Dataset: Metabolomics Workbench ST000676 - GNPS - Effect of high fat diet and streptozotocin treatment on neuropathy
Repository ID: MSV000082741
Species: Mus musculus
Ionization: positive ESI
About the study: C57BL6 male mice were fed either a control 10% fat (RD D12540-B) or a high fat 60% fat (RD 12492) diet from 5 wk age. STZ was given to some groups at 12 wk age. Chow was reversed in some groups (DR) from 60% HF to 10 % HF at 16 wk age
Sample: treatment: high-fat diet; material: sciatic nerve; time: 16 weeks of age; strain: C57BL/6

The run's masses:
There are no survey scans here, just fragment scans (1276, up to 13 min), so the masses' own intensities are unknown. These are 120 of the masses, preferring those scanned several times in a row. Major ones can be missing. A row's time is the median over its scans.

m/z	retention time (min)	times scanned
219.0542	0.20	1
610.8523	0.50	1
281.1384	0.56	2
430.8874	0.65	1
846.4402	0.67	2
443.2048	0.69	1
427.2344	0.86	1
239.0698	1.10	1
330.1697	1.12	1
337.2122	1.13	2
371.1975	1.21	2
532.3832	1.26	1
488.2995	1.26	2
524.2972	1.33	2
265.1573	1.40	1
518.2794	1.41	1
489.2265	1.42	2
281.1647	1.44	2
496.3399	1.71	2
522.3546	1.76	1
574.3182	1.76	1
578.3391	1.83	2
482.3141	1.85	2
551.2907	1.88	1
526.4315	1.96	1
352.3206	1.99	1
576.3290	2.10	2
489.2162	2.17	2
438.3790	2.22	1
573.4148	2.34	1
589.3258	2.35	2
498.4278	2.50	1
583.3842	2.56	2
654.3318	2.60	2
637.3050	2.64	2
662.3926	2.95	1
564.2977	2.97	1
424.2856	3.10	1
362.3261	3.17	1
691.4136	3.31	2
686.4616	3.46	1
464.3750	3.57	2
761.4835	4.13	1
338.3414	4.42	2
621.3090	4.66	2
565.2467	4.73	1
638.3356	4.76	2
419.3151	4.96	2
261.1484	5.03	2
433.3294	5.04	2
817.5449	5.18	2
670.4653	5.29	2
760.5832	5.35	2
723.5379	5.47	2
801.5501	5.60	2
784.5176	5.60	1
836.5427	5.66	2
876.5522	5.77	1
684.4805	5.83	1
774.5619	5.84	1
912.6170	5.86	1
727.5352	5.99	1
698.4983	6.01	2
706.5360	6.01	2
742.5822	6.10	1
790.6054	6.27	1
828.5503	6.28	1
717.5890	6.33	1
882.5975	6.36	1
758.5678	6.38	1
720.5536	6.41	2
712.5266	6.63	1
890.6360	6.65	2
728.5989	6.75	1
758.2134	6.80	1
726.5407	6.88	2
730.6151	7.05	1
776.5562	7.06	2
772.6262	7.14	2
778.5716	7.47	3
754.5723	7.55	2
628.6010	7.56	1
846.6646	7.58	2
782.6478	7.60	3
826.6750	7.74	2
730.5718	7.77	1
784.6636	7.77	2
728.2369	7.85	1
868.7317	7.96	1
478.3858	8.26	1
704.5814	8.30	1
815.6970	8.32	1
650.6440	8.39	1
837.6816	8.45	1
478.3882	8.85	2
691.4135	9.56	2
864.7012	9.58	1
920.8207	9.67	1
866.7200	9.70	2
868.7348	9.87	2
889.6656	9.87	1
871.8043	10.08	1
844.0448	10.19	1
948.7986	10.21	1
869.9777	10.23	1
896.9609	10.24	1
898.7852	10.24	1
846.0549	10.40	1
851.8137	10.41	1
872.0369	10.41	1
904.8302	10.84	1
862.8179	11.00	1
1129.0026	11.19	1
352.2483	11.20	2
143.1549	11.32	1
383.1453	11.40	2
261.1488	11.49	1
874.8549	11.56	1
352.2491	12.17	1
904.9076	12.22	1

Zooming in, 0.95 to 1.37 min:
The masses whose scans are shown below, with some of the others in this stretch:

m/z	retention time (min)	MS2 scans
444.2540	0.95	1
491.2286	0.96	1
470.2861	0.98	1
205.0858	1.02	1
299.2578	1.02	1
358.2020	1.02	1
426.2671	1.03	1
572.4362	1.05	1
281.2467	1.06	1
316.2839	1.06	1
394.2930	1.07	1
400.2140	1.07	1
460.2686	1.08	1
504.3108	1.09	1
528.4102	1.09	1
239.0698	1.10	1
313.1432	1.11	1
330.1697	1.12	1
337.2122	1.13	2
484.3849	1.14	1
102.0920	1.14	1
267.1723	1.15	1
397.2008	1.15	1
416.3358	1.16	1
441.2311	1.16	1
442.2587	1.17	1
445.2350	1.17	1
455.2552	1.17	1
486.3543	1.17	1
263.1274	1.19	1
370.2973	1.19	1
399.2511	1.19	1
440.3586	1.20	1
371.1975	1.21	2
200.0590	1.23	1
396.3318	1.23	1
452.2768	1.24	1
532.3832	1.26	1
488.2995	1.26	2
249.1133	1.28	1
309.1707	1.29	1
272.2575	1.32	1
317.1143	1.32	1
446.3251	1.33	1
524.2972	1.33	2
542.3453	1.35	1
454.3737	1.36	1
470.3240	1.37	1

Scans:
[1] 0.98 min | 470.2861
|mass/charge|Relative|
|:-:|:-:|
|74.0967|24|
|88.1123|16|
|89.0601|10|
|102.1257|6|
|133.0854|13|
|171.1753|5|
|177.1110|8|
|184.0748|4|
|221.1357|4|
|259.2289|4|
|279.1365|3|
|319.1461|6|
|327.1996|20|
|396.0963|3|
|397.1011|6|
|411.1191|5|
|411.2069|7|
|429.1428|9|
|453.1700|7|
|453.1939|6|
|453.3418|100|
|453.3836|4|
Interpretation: Low-mass fragments fit 89.0601 C4H9O2+, 88.1123 C5H14N+, 74.0967 C4H12N+. No confident formula. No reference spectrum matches.

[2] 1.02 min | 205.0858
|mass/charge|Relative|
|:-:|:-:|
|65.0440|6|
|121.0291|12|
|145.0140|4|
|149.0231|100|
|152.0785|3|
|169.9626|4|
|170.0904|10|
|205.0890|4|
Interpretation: Tentatively Monobutyl phthalate, CCCCOC(=O)c1ccccc1C(=O)O (C12H14O4, [M+H-H2O]+). This scan alone may not settle the call.
Peak assignments:
- 121.0291 C7H5O2+ (loss of C5H8O)
- 149.0231 C8H5O3+ (loss of C4H8)
Chance of each structure for C12H14O4 [M+H-H2O]+:
- 0.53 Monobutyl phthalate, CCCCOC(=O)c1ccccc1C(=O)O
- 0.47 not listed

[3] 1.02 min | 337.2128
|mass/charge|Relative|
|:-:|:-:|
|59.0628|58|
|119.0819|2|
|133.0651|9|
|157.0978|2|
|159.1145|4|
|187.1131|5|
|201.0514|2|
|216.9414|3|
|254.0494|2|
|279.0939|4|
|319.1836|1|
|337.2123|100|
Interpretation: Ion formula C18H34KO3+; adduct and structure open. This ion alone may not settle the call.

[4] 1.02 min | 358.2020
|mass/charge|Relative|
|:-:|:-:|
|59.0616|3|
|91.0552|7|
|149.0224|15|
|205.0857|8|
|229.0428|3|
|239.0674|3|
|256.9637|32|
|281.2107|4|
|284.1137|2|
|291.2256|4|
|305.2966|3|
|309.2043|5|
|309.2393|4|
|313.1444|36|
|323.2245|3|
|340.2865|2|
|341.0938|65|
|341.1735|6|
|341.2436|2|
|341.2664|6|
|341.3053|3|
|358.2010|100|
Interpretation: Losses from the precursor: C2H7N to 313.1444. Low-mass fragments fit 91.0552 C7H7+. No confident formula. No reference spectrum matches.

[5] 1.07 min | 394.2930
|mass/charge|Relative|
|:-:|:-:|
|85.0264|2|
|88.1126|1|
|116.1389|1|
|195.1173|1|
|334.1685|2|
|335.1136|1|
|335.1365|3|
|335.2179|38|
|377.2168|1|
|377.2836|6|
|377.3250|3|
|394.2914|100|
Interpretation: Probably CAR 14:0, C21H41NO4, as [M+Na]+.
Peak assignments:
- 85.0264 C2H6NaO2+
- 335.2179 C18H32NaO4+ (loss of C3H9N)
- 394.2914 C21H41NNaO4+ (precursor)

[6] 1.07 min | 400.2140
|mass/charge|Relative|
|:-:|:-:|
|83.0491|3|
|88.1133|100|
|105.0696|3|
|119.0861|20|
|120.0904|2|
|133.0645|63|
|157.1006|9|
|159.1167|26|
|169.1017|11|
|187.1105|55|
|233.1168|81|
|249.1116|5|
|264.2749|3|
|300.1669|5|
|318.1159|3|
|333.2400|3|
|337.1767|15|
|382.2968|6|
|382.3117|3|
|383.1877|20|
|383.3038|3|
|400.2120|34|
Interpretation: Ion C23H30NO5+, likely [M+NH4]+ of C23H26O5; structure open.
Peak assignments:
- 119.0861 C9H11+
- 133.0645 C9H9O+
- 157.1006 C12H13+
- 159.1167 C12H15+
- 169.1017 C13H13+
- 187.1105 C13H15O+
- 233.1168 C14H17O3+
- 249.1116 C14H17O4+
- 400.2120 C23H30NO5+ (precursor)

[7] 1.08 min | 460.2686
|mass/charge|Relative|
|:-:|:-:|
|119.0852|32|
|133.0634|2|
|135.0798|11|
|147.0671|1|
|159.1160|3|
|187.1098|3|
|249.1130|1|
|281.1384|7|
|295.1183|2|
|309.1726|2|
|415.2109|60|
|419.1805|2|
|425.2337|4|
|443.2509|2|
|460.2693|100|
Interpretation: Ion formula probably C26H38NO6+.
Peak assignments:
- 119.0852 C9H11+
- 135.0798 C9H11O+
- 159.1160 C12H15+
- 281.1384 C15H21O5+
- 415.2109 C24H31O6+ (loss of C2H7N)
- 425.2337 C26H33O5+ (loss of H2O + NH3)
- 460.2693 C26H38NO6+ (precursor)

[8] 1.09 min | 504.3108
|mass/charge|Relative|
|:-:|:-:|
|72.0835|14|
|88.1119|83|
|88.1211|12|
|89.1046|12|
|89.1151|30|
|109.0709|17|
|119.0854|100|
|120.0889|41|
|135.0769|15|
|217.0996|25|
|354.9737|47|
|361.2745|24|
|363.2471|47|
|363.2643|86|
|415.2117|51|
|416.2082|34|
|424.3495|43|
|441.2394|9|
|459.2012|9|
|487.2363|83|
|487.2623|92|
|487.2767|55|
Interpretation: Low-mass fragments fit 119.0854 C9H11+, 88.1119 C5H14N+. No confident formula. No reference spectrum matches.

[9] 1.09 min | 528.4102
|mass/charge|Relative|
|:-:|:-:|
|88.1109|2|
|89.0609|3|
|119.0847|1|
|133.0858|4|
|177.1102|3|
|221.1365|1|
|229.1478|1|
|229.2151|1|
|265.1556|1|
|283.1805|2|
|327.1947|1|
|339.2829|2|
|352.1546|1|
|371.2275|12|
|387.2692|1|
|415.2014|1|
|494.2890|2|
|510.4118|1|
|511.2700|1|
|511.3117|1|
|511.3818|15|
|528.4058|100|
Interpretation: Tentatively CCCCCCCCCCOCCOCCOCCOCCOCCOCCOCCOCCO or a related isomer (C26H54O9, [M+NH4]+). This scan alone may not settle the call.
Peak assignments:
- 119.0847 C9H11+
- 133.0858 C6H13O3+
- 221.1365 C10H21O5+
- 229.2151 C14H29O2+
- 371.2275 C16H35O9+
- 511.3818 C26H55O9+ (loss of NH3)
- 528.4058 C26H58NO9+ (precursor)

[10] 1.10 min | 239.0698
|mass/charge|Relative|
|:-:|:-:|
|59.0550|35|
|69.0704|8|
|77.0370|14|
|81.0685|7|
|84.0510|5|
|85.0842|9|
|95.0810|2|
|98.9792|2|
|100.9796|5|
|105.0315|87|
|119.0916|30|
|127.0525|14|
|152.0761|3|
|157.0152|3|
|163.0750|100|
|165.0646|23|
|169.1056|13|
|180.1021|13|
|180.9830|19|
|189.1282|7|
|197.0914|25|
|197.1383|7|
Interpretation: Ion formula probably C15H11O3+. This spectrum alone may not be enough to confirm it.

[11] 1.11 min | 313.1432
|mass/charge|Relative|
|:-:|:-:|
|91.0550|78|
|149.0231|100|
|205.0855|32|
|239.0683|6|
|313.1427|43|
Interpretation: Likely Benzyl butyl phthalate, CCCCOC(=O)c1ccccc1C(=O)OCc1ccccc1 or a close isomer (C19H20O4, [M+H]+). Likely class: Benzene and substituted derivatives.
Peak assignments:
- 91.0550 C7H7+
- 149.0231 C8H5O3+
- 205.0855 C12H13O3+
- 239.0683 C15H11O3+ (loss of C4H10O)
- 313.1427 C19H21O4+ (precursor)
Chance of each structure for C19H20O4 [M+H]+:
- 0.45 Benzyl butyl phthalate, CCCCOC(=O)c1ccccc1C(=O)OCc1ccccc1
- 0.55 not listed

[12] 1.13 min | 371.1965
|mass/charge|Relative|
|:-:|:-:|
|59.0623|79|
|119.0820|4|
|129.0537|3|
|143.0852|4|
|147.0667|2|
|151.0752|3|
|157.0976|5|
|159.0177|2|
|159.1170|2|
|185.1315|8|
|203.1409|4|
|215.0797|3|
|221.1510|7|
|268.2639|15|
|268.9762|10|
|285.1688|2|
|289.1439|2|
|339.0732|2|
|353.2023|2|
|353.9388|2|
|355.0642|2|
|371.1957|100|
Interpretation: Ion formula C21H27N2O4+; adduct and structure open. This ion alone may not settle the call.

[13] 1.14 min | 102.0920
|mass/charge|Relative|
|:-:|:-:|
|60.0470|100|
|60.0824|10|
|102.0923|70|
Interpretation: Ion formula probably C5H12NO+.

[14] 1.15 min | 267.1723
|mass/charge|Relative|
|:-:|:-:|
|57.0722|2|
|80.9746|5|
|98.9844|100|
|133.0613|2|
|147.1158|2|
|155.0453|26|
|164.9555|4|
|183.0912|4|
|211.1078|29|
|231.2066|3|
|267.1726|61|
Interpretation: Tentatively Tributyl phosphate, CCCCOP(=O)(OCCCC)OCCCC (C12H27O4P, [M+H]+). Likely class: Organic phosphoric acids and derivatives. This scan alone may not settle the call.
Peak assignments:
- 80.9746 H2O3P+
- 98.9844 H4O4P+
- 211.1078 C8H20O4P+ (loss of C4H8)
- 267.1726 C12H28O4P+ (precursor)
Chance of each structure for C12H27O4P [M+H]+:
- 0.65 Tributyl phosphate, CCCCOP(=O)(OCCCC)OCCCC
- 0.05 Triisobutyl phosphate, CC(C)COP(=O)(OCC(C)C)OCC(C)C
- 0.30 not listed

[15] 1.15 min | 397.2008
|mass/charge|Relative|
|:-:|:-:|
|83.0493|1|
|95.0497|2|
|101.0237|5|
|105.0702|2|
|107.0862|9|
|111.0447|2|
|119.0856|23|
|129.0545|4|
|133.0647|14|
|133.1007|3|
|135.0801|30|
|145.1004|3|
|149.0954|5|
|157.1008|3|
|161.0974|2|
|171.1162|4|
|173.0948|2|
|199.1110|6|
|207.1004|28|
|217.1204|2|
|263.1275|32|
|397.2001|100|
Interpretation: Ion formula probably C24H29O5+.
Peak assignments:
- 83.0493 C5H7O+
- 95.0497 C6H7O+
- 101.0237 C4H5O3+
- 105.0702 C8H9+
- 107.0862 C8H11+
- 111.0447 C6H7O2+
- 119.0856 C9H11+
- 129.0545 C6H9O3+
- 133.0647 C9H9O+
- 133.1007 C10H13+
- 135.0801 C9H11O+
- 145.1004 C11H13+
- 149.0954 C10H13O+
- 157.1008 C12H13+
- 171.1162 C13H15+
- 173.0948 C12H13O+
- 199.1110 C14H15O+
- 207.1004 C12H15O3+
- 217.1204 C14H17O2+
- 263.1275 C15H19O4+
- 397.2001 C24H29O5+ (precursor)
Chance of each structure for C24H30O6 [M+H-H2O]+:
- 0.10 Dimethyldibenzylidene sorbitol, Cc1ccc(C2OC3COC(c4ccc(C)c(C)c4)OC3C(C(O)CO)O2)cc1C
- 0.03 Cc1cc(C)cc(C2OC3COC(c4cc(C)cc(C)c4)OC3C(C(O)CO)O2)c1
- 0.87 not listed

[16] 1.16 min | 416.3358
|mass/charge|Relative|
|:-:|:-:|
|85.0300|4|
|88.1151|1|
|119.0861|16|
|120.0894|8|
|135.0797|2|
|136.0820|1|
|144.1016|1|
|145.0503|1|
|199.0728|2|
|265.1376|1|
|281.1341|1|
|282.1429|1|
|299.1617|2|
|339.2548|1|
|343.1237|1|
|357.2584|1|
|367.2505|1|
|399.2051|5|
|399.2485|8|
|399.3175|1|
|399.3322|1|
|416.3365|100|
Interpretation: Ion formula C23H46NO5+; adduct and structure open.

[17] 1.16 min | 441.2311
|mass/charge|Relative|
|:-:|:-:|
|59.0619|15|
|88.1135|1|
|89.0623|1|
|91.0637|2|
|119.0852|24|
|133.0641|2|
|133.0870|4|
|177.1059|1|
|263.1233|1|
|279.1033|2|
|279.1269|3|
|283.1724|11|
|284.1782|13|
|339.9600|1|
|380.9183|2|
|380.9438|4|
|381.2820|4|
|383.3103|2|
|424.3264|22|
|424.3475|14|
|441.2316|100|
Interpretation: Ion formula probably C24H30FN4O3+. This scan alone may not settle the call.

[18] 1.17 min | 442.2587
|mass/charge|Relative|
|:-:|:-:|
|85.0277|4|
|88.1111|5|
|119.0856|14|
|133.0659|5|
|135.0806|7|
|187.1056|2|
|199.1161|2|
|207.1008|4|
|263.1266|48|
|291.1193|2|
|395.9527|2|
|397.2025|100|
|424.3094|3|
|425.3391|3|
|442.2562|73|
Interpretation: Losses from the precursor: C2H7N to 397.2025. Low-mass fragments fit 119.0856 C9H11+, 88.1111 C5H14N+. No confident formula. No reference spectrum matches.

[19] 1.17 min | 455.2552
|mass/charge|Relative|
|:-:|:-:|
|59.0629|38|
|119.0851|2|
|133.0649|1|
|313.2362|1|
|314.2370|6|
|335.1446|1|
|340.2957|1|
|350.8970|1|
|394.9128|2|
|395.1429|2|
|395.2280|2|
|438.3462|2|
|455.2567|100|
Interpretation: Losses from the precursor: C2H8NO4P to 314.2370. Low-mass fragments fit 119.0851 C9H11+. No confident formula. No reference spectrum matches.

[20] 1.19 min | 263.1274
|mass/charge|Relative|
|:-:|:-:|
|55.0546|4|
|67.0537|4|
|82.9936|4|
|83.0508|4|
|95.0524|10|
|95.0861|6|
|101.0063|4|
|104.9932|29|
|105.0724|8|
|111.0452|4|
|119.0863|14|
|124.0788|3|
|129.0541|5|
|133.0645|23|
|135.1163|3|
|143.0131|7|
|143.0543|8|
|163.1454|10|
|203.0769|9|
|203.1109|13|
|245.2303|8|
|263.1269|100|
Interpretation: Ion formula probably C15H19O4+. This scan alone may not settle the call.

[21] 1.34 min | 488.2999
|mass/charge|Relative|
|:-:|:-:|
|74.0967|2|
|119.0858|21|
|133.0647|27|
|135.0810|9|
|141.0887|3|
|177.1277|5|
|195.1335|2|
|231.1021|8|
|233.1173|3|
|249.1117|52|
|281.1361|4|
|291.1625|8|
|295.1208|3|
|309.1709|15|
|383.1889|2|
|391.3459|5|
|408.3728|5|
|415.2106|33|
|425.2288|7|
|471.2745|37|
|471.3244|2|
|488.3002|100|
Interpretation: Ion formula probably C28H42NO6+.
Peak assignments:
- 119.0858 C9H11+
- 133.0647 C9H9O+
- 135.0810 C9H11O+
- 177.1277 C12H17O+
- 231.1021 C14H15O3+
- 233.1173 C14H17O3+
- 249.1117 C14H17O4+
- 281.1361 C15H21O5+
- 309.1709 C17H25O5+
- 415.2106 C24H31O6+ (loss of C4H11N)
- 425.2288 C26H33O5+
- 471.2745 C28H39O6+ (loss of NH3)
- 488.3002 C28H42NO6+ (precursor)

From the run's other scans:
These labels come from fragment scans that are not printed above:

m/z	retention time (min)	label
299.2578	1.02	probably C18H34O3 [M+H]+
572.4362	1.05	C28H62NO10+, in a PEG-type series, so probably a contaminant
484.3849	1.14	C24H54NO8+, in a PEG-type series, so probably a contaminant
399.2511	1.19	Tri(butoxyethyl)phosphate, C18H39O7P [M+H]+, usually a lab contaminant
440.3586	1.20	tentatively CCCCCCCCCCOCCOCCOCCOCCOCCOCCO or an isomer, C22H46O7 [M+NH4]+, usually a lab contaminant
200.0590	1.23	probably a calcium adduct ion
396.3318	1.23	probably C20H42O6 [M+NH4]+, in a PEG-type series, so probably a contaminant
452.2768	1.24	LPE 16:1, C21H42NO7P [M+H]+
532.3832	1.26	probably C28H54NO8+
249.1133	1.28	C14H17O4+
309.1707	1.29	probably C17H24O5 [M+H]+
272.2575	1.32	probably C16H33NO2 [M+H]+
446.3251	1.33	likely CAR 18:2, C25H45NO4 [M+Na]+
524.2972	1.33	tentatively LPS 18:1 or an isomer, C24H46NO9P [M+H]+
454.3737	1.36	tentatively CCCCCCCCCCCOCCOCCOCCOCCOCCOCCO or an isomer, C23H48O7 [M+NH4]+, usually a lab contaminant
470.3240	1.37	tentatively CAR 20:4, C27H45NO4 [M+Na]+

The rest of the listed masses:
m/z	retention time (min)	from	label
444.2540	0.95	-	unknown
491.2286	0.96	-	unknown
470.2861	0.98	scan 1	unknown
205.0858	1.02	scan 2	tentatively Monobutyl phthalate, C12H14O4 [M+H-H2O]+, usually a lab contaminant
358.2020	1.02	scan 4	unknown
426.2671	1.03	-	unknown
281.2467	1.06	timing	probably [M+H-H2O]+ of the molecule that gives 299.2578 (C18H34O3)
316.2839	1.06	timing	probably [M+NH4]+ of the molecule that gives 299.2578 (C18H34O3)
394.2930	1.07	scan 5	likely CAR 14:0, C21H41NO4 [M+Na]+
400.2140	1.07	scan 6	probably C23H26O5 [M+NH4]+
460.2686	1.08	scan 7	tentatively C26H38NO6+
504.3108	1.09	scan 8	unknown
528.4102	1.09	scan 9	tentatively CCCCCCCCCCOCCOCCOCCOCCOCCOCCOCCOCCO or an isomer, C26H54O9 [M+NH4]+, usually a lab contaminant
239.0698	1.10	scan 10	tentatively C15H11O3+
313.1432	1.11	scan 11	likely Benzyl butyl phthalate or an isomer, C19H20O4 [M+H]+, usually a lab contaminant
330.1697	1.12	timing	probably [M+NH4]+ of the molecule that gives 313.1432 (likely Benzyl butyl phthalate or an isomer), usually a lab contaminant
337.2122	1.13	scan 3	probably C18H34KO3+
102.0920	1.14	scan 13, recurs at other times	tentatively C5H12NO+ (perhaps background, or a peak's tail)
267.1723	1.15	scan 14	tentatively Tributyl phosphate, C12H27O4P [M+H]+, usually a lab contaminant
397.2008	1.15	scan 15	tentatively C24H29O5+
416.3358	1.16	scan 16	probably C23H46NO5+
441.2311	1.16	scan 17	tentatively C24H30FN4O3+
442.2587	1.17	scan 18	unknown
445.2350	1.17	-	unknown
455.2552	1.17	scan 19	unknown
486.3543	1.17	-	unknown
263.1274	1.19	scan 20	tentatively C15H19O4+
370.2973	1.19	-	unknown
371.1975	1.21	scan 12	probably C21H27N2O4+
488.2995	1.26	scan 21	tentatively C28H42NO6+
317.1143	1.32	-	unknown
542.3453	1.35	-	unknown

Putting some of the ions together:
- At 1.02 min, 3 masses probably come from one molecule, C18H34O3: 299.2578 [M+H]+, 316.2839 [M+NH4]+ and 281.2467 [M+H-H2O]+.
- At 1.11 min, 2 masses probably come from one molecule, likely Benzyl butyl phthalate or an isomer (C19H20O4), usually a lab contaminant: 313.1432 [M+H]+ and 330.1697 [M+NH4]+.